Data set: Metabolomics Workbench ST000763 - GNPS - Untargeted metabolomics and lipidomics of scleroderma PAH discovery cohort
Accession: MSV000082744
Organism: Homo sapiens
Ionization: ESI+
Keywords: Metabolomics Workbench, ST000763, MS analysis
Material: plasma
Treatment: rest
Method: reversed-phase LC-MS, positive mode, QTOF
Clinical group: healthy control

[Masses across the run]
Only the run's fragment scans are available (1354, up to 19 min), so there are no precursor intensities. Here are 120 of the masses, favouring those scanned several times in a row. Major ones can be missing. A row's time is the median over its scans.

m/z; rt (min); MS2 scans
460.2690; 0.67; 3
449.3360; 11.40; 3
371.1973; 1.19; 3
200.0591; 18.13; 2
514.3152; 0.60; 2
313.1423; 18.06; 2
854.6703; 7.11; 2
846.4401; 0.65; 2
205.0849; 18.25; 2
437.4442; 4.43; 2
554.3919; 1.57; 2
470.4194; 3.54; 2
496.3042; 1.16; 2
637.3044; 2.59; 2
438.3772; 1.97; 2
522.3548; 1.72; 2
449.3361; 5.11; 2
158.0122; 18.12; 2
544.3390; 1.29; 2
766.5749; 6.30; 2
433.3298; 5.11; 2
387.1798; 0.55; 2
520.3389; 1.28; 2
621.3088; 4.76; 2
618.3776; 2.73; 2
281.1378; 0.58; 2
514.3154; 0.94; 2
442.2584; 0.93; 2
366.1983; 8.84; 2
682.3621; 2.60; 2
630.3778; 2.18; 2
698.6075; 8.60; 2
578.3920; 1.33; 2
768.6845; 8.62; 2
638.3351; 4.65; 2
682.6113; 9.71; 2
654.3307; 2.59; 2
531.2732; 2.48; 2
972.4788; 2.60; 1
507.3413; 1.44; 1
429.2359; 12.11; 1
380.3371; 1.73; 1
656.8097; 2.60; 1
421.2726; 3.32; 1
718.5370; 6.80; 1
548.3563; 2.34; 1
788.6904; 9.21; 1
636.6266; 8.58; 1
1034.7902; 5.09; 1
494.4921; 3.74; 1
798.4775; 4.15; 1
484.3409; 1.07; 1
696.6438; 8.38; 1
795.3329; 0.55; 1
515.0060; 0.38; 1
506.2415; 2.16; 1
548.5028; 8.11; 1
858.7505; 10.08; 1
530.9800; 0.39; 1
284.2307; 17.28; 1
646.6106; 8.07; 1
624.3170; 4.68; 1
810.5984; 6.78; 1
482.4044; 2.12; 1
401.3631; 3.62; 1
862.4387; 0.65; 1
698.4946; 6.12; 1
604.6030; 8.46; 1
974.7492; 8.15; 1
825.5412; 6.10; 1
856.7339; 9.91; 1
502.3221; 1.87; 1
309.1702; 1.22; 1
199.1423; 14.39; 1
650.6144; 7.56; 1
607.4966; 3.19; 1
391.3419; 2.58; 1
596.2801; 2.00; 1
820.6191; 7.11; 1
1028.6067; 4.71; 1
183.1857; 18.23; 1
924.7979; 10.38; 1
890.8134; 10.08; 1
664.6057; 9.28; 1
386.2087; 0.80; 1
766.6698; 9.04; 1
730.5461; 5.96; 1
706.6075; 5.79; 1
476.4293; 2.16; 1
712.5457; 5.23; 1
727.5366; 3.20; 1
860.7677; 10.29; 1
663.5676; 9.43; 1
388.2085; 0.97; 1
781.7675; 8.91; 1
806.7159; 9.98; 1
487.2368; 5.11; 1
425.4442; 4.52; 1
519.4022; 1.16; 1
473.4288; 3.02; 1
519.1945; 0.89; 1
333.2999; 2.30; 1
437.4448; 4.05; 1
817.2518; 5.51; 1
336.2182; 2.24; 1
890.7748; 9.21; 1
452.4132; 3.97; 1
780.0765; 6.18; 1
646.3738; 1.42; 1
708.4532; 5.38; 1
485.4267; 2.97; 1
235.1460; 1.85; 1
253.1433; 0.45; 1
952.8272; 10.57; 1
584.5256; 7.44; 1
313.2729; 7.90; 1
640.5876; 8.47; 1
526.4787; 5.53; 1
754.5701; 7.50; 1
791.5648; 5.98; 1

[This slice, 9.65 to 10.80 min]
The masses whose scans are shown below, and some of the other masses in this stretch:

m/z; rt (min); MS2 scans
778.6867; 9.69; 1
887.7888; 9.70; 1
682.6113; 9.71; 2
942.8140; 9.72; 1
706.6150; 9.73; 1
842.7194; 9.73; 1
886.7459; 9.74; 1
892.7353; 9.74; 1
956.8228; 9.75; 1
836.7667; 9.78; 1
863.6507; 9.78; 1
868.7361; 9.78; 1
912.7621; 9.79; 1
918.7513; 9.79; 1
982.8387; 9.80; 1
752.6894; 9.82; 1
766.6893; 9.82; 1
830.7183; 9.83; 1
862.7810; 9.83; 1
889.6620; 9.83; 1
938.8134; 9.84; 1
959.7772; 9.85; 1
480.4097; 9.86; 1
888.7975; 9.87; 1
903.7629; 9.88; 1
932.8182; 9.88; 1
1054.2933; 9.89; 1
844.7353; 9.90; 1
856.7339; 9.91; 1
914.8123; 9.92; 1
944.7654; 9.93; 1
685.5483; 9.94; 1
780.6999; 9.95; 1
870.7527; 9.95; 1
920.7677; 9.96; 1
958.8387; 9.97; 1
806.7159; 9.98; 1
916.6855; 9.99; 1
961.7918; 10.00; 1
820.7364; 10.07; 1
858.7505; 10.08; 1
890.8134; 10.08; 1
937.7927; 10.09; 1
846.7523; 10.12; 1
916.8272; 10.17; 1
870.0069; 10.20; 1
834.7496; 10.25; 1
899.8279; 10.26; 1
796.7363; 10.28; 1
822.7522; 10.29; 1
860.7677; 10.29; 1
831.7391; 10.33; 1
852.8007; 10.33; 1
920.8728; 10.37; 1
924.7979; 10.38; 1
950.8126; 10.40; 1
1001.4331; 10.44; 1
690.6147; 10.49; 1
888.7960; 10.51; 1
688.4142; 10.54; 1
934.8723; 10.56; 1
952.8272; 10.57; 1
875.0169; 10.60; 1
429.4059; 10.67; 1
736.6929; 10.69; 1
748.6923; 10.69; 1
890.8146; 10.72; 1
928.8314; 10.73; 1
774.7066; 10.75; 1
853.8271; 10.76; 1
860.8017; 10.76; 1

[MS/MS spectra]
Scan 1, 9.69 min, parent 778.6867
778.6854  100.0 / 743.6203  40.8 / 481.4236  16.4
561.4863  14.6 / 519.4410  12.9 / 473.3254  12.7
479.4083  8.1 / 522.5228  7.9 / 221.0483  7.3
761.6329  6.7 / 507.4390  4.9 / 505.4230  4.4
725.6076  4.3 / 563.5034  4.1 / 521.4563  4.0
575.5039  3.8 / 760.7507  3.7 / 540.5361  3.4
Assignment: Level 3: TG 45:2 | C48H88O6 | [M+NH4]+.
Peaks:
- 778.6854 precursor
- 575.5039 C37H67O4+
- 563.5034 C36H67O4+
- 561.4863 C36H65O4+
- 540.5361 C34H70NO3+
- 522.5228 C34H68NO2+
- 521.4563 C33H61O4+
- 519.4410 C33H59O4+
- 507.4390 C32H59O4+
- 505.4230 C32H57O4+
- 481.4236 C30H57O4+
- 479.4083 C30H55O4+

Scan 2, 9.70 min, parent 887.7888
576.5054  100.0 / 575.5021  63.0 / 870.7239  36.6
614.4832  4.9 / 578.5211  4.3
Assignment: Ion formula C56H104NO6+; adduct and structure open. The selected precursor is its M+1 isotope peak.

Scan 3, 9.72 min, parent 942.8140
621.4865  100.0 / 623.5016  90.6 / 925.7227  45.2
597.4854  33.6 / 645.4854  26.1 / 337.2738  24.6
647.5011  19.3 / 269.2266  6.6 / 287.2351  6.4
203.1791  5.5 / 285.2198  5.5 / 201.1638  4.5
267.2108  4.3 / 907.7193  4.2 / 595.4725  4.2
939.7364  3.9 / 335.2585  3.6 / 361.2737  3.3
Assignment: Ion formula probably C57H109NNaO7+. This ion alone may not settle the call.

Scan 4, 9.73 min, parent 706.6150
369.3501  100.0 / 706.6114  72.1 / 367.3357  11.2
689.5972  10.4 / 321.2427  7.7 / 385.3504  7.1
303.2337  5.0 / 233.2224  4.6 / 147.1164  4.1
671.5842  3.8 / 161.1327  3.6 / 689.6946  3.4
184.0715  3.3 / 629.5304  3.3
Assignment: [M+NH4]+ of CE 20:4;O, C47H76O3.
Peaks:
- 706.6114 precursor
- 369.3501 C27H45+
- 367.3357 C27H43+
- 321.2427 C20H33O3+
- 303.2337 C20H31O2+
- 147.1164 C11H15+

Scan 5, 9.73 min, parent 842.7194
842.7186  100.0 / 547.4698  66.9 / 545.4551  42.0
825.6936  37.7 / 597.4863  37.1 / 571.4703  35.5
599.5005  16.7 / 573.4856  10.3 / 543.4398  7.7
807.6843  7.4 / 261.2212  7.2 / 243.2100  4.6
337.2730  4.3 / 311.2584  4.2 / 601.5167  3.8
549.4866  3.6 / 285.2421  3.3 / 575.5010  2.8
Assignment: Lipid: TG 50:5 (C53H92O6, [M+NH4]+).
Peaks:
- 842.7186 precursor
- 825.6936 C53H93O6+ (loss of NH3)
- 807.6843 C53H91O5+ (loss of H2O + NH3)
- 601.5167 C39H69O4+
- 599.5005 C39H67O4+
- 597.4863 C39H65O4+
- 575.5010 C37H67O4+
- 573.4856 C37H65O4+
- 571.4703 C37H63O4+
- 549.4866 C35H65O4+
- 547.4698 C35H63O4+
- 545.4551 C35H61O4+
- 543.4398 C35H59O4+
- 337.2730 C21H37O3+
- 311.2584 C19H35O3+
- 285.2421 C17H33O3+
- 261.2212 C18H29O+
- 243.2100 C18H27+

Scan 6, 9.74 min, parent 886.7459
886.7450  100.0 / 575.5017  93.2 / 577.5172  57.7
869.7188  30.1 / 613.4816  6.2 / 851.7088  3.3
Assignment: Ion formula probably C55H100NO7+.
Peaks:
- 886.7450 precursor
- 869.7188 C55H97O7+ (loss of NH3)
- 613.4816 C39H65O5+
- 577.5172 C37H69O4+
- 575.5017 C37H67O4+

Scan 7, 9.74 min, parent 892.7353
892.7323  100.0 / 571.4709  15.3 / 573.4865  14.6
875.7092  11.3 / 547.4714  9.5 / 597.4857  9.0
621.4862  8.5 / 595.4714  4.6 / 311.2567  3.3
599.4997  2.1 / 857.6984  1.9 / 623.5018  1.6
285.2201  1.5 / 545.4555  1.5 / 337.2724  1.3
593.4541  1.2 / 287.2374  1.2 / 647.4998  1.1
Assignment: triacylglycerol; TG 54:8; C57H94O6; [M+NH4]+.
Peaks:
- 892.7323 precursor
- 875.7092 C57H95O6+ (loss of NH3)
- 857.6984 C57H93O5+ (loss of H2O + NH3)
- 647.4998 C43H67O4+
- 623.5018 C41H67O4+
- 621.4862 C41H65O4+
- 599.4997 C39H67O4+
- 597.4857 C39H65O4+
- 595.4714 C39H63O4+
- 593.4541 C39H61O4+
- 573.4865 C37H65O4+
- 571.4709 C37H63O4+
- 547.4714 C35H63O4+
- 545.4555 C35H61O4+
- 337.2724 C21H37O3+
- 311.2567 C19H35O3+
- 287.2374 C20H31O+
- 285.2201 C20H29O+

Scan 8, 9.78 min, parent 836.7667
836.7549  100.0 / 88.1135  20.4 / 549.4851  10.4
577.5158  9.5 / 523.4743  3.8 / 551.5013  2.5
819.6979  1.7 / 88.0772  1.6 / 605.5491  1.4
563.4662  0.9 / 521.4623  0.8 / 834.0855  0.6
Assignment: Ion formula probably C52H102NO6+. This scan alone may not settle the call.
Peaks:
- 605.5491 C39H73O4+
- 577.5158 C37H69O4+
- 551.5013 C35H67O4+
- 549.4851 C35H65O4+
- 523.4743 C33H63O4+

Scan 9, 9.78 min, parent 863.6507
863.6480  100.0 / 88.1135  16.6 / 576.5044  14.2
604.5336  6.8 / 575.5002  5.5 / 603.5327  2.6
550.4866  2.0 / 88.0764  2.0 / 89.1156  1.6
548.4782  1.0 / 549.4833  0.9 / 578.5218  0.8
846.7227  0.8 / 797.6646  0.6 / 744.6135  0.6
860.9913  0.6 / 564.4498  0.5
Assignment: Elutes with scan 5, and together they fit one molecule, C53H92O6, as [M+NH4]+ there and [M+K]+ here. So this ion is probably C53H92KO6+.
Peaks:
- 863.6480 precursor
- 604.5336 C41H73K+•
- 603.5327 C39H71O4+
- 576.5044 C39H69K+•
- 550.4866 C37H67K+•
- 549.4833 C37H66K+

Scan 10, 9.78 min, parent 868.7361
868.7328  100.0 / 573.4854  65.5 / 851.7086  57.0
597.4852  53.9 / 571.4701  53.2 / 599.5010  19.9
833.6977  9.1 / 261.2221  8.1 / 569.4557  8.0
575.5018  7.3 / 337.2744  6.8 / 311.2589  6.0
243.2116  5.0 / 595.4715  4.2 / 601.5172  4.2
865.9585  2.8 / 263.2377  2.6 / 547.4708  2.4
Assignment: Level 3: TG 52:6 | C55H94O6 | [M+NH4]+. Only the total of carbons and double bonds is known.
Peaks:
- 868.7328 precursor
- 851.7086 C55H95O6+ (loss of NH3)
- 833.6977 C55H93O5+ (loss of H2O + NH3)
- 601.5172 C39H69O4+
- 599.5010 C39H67O4+
- 597.4852 C39H65O4+
- 595.4715 C39H63O4+
- 575.5018 C37H67O4+
- 573.4854 C37H65O4+
- 571.4701 C37H63O4+
- 569.4557 C37H61O4+
- 337.2744 C21H37O3+
- 311.2589 C19H35O3+
- 261.2221 C18H29O+
- 243.2116 C18H27+

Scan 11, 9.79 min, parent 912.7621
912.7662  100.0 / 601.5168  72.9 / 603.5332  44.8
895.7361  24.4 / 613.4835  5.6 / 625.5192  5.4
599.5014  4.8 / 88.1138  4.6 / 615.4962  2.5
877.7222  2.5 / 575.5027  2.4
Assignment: Ion formula probably C57H102NO7+.
Peaks:
- 912.7662 precursor
- 895.7361 C57H99O7+ (loss of NH3)
- 625.5192 C41H69O4+
- 613.4835 C39H65O5+
- 603.5332 C39H71O4+
- 601.5168 C39H69O4+
- 599.5014 C39H67O4+

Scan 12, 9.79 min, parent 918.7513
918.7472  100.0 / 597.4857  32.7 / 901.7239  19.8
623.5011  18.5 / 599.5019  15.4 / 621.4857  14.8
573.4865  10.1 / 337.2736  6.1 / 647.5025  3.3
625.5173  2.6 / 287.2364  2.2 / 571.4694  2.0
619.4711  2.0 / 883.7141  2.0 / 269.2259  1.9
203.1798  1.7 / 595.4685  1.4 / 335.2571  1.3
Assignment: Lipid: TG 56:9 (C59H96O6, [M+NH4]+).
Peaks:
- 918.7472 precursor
- 901.7239 C59H97O6+ (loss of NH3)
- 883.7141 C59H95O5+ (loss of H2O + NH3)
- 647.5025 C43H67O4+
- 625.5173 C41H69O4+
- 623.5011 C41H67O4+
- 621.4857 C41H65O4+
- 619.4711 C41H63O4+
- 599.5019 C39H67O4+
- 597.4857 C39H65O4+
- 595.4685 C39H63O4+
- 573.4865 C37H65O4+
- 571.4694 C37H63O4+
- 337.2736 C21H37O3+
- 335.2571 C21H35O3+
- 287.2364 C20H31O+
- 269.2259 C20H29+
- 203.1798 C15H23+

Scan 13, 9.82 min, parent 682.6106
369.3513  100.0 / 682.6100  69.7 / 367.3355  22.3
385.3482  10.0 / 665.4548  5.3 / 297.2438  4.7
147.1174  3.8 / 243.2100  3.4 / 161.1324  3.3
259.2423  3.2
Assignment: [M+NH4]+ of CE 18:2;O, C45H76O3.
Peaks:
- 682.6100 precursor
- 385.3482 C27H45O+
- 369.3513 C27H45+
- 367.3355 C27H43+
- 297.2438 C18H33O3+

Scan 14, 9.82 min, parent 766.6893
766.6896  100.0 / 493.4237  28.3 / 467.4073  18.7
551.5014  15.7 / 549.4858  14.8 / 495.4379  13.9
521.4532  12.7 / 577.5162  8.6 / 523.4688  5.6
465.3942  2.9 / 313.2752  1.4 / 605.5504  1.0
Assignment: triacylglycerol; TG 44:1; C47H88O6; [M+NH4]+.
Peaks:
- 766.6896 precursor
- 577.5162 C37H69O4+
- 551.5014 C35H67O4+
- 549.4858 C35H65O4+
- 523.4688 C33H63O4+
- 521.4532 C33H61O4+
- 495.4379 C31H59O4+
- 493.4237 C31H57O4+
- 467.4073 C29H55O4+
- 465.3942 C29H53O4+
- 313.2752 C19H37O3+

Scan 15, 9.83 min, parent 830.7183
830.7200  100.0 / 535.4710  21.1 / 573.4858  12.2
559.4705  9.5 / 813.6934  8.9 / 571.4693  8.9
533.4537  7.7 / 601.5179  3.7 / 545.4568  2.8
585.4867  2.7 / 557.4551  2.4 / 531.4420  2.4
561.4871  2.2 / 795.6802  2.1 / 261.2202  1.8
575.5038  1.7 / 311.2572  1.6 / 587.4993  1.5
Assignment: [M+NH4]+ of TG 49:4, C52H92O6 (rule-based lipid annotation). Only the total of carbons and double bonds is known.
Peaks:
- 830.7200 precursor
- 813.6934 C52H93O6+ (loss of NH3)
- 601.5179 C39H69O4+
- 585.4867 C38H65O4+
- 575.5038 C37H67O4+
- 573.4858 C37H65O4+
- 571.4693 C37H63O4+
- 561.4871 C36H65O4+
- 559.4705 C36H63O4+
- 557.4551 C36H61O4+
- 545.4568 C35H61O4+
- 535.4710 C34H63O4+
- 533.4537 C34H61O4+
- 531.4420 C34H59O4+
- 311.2572 C19H35O3+
- 261.2202 C18H29O+

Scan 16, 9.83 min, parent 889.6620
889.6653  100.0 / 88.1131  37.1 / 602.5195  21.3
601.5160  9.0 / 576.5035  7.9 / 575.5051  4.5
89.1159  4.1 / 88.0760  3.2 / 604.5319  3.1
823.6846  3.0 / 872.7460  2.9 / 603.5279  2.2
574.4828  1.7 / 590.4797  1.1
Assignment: Comes out with scan 10, and the two masses fit one molecule, C55H94O6, as [M+NH4]+ there and [M+K]+ here. That would make the ion C55H94KO6+.
Peaks:
- 889.6653 precursor
- 823.6846 C53H91O6+ (loss of C2H3K)
- 603.5279 C41H72K+
- 602.5195 C41H71K+•
- 576.5035 C39H69K+•
- 575.5051 C37H67O4+

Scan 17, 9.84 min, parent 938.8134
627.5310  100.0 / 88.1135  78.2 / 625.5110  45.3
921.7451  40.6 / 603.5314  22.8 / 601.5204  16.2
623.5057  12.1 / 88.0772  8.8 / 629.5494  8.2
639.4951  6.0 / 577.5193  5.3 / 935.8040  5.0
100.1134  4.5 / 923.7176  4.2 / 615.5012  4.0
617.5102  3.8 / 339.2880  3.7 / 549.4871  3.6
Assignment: Ion formula C60H108NO6+; adduct and structure open. Likely class: Glycerolipids.
Peaks:
- 639.4951 C41H67O5+
- 629.5494 C41H73O4+
- 627.5310 C41H71O4+
- 625.5110 C40H67NO4+•
- 623.5057 C41H67O4+
- 615.5012 C39H67O5+
- 603.5314 C39H71O4+
- 601.5204 C39H69O4+
- 577.5193 C37H69O4+

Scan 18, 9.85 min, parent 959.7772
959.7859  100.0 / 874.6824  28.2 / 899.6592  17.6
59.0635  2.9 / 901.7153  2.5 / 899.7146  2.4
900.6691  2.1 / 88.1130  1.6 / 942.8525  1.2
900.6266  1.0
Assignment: Ion formula probably C61H103N2O6+. This ion alone may not settle the call.
Peaks:
- 959.7859 precursor
- 899.7146 C59H95O6+ (loss of C2H8N2)
- 874.6824 C55H90N2O6+•
- 88.1130 C5H14N+

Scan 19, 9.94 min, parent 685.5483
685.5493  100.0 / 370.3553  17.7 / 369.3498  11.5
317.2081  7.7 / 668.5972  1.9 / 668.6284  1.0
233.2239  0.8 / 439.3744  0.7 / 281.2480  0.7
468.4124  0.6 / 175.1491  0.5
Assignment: Probably CE 18:3;O, C45H74O3, as [M+Na]+.
Peaks:
- 685.5493 precursor
- 317.2081 C18H30NaO3+

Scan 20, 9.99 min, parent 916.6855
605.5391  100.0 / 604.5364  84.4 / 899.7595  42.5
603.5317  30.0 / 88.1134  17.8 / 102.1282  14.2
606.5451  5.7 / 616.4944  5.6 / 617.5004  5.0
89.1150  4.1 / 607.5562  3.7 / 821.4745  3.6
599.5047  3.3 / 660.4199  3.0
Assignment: By mass alone: 102.1282 C6H16N+, 88.1134 C5H14N+. Formula: undetermined. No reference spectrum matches.

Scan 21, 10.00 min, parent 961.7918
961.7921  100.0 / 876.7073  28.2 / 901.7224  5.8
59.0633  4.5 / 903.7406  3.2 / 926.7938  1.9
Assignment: Ion formula probably C61H105N2O6+. This ion alone may not settle the call.
Peaks:
- 961.7921 precursor
- 903.7406 C59H99O6+ (loss of C2H6N2)
- 901.7224 C59H97O6+ (loss of C2H8N2)
- 876.7073 C56H94NO6+ (loss of C5H11N)

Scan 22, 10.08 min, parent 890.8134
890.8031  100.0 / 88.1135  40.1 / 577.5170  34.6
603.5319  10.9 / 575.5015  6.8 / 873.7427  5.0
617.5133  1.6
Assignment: Ion formula C56H108NO6+; adduct and structure open. Likely class: Glycerolipids.
Peaks:
- 603.5319 C39H71O4+
- 577.5170 C37H69O4+
- 575.5015 C37H67O4+

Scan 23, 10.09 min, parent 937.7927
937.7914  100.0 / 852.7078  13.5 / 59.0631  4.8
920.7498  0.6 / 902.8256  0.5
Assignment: Ion formula probably C59H105N2O6+. This ion alone may not settle the call.
Peaks:
- 937.7914 precursor
- 852.7078 C54H94NO6+ (loss of C5H11N)

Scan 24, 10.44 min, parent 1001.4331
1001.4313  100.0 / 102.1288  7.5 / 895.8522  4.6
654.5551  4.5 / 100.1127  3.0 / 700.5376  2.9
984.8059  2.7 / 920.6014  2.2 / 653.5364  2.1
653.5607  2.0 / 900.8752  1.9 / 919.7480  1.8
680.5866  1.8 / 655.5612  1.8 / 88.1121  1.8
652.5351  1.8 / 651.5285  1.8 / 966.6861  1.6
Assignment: By mass alone: 102.1288 C6H16N+, 100.1127 C6H14N+, 88.1121 C5H14N+. Formula: undetermined. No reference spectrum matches.

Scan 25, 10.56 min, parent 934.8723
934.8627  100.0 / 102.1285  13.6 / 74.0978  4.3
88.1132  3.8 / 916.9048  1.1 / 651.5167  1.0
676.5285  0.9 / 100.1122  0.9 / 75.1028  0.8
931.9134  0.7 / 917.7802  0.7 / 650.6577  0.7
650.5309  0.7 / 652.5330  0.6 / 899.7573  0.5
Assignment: By mass alone: 102.1285 C6H16N+, 100.1122 C6H14N+, 88.1132 C5H14N+. Formula: undetermined. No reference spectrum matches.

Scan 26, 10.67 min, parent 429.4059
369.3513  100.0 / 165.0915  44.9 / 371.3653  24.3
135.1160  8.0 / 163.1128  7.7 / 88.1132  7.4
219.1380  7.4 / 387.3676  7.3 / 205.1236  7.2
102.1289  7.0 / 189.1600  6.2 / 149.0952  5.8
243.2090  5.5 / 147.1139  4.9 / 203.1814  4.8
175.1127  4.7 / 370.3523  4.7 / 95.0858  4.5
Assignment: Ion formula probably C30H53O+. This scan alone may not settle the call.
Peaks:
- 371.3653 C27H47+ (loss of C3H6O)
- 369.3513 C27H45+ (loss of C3H8O)
- 175.1127 C12H15O+
- 163.1128 C11H15O+
- 149.0952 C10H13O+
- 135.1160 C10H15+
- 95.0858 C7H11+

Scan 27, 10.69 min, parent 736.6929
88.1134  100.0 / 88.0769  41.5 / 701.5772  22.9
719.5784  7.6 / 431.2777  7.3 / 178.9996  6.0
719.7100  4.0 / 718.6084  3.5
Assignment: Ion formula probably C50H90NO2+. This scan alone may not settle the call.

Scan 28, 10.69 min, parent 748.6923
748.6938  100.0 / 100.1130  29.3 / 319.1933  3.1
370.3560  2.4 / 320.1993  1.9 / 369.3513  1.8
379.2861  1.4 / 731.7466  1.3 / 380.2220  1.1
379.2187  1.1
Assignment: Ion formula probably C51H90NO2+.
Peaks:
- 748.6938 precursor
- 369.3513 C27H45+

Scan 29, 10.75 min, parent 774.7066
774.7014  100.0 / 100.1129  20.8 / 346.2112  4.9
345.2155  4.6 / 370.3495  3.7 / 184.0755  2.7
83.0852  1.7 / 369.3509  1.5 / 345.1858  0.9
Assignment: By mass alone: 100.1129 C6H14N+, 83.0852 C6H11+. Formula: undetermined. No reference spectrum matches.

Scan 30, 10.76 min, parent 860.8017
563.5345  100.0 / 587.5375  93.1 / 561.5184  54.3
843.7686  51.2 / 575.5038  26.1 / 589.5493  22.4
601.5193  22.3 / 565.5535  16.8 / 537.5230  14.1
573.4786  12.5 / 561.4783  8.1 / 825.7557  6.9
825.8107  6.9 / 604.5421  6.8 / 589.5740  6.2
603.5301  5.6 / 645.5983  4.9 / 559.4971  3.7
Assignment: Ion formula C55H106NO5+; adduct and structure open. This scan alone may not settle the call.

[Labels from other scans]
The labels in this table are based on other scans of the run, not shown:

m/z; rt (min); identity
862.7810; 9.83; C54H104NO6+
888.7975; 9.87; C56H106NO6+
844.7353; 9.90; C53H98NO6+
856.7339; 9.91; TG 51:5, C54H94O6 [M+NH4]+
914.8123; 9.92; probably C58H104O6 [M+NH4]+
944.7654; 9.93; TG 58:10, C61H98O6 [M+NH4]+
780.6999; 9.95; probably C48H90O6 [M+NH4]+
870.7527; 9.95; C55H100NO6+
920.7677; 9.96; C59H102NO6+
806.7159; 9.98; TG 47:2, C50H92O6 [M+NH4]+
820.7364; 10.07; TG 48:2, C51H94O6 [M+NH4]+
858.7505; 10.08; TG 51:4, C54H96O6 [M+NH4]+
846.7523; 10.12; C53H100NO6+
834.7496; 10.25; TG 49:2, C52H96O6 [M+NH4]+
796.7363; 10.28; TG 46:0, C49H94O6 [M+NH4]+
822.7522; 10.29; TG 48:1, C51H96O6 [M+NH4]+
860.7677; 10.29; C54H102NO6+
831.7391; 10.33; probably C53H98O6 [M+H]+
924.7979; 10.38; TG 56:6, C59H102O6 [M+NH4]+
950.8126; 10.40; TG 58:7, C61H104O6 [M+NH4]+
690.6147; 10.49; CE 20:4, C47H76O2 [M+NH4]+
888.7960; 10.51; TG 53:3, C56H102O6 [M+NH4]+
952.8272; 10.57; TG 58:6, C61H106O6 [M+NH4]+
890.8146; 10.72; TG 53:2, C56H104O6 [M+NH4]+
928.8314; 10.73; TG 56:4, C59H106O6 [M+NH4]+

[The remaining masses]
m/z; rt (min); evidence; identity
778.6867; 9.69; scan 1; TG 45:2, C48H88O6 [M+NH4]+
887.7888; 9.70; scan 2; perhaps an isotope peak of C56H104NO6+
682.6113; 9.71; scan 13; CE 18:2;O, C45H76O3 [M+NH4]+
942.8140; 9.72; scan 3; tentatively C57H109NNaO7+
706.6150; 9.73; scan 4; CE 20:4;O, C47H76O3 [M+NH4]+
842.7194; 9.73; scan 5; TG 50:5, C53H92O6 [M+NH4]+
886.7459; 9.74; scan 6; tentatively C55H100NO7+
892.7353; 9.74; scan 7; TG 54:8, C57H94O6 [M+NH4]+
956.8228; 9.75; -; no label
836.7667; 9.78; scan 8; tentatively C52H102NO6+
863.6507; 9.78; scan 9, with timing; probably [M+K]+ of the molecule that gives 842.7194 (TG 50:5)
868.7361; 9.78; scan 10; TG 52:6, C55H94O6 [M+NH4]+
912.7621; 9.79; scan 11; tentatively C57H102NO7+
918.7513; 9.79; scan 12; TG 56:9, C59H96O6 [M+NH4]+
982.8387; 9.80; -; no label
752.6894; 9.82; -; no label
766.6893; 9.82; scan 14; TG 44:1, C47H88O6 [M+NH4]+
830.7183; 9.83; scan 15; TG 49:4, C52H92O6 [M+NH4]+
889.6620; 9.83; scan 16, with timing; probably [M+K]+ of the molecule that gives 868.7361 (TG 52:6)
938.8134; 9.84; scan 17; C60H108NO6+
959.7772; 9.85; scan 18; tentatively C61H103N2O6+
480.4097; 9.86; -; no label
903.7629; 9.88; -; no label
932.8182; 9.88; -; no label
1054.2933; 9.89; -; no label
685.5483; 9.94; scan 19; likely CE 18:3;O, C45H74O3 [M+Na]+
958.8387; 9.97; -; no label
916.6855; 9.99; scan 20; no label
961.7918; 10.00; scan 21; tentatively C61H105N2O6+
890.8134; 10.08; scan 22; C56H108NO6+
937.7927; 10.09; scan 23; tentatively C59H105N2O6+
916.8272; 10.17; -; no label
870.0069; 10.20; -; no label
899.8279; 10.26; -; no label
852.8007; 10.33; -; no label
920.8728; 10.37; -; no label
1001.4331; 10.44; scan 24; no label
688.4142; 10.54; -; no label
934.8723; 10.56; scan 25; no label
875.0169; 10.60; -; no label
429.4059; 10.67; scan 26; tentatively C30H53O+
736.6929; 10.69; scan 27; tentatively C50H90NO2+
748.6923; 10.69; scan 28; tentatively C51H90NO2+
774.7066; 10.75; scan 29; no label
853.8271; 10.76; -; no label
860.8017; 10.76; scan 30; probably C55H106NO5+

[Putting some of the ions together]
- At 9.73 min, 2 masses probably come from one molecule, TG 50:5 (C53H92O6): 842.7194 [M+NH4]+ and 863.6507 [M+K]+.
- At 9.78 min, 2 masses probably come from one molecule, TG 52:6 (C55H94O6): 868.7361 [M+NH4]+ and 889.6620 [M+K]+.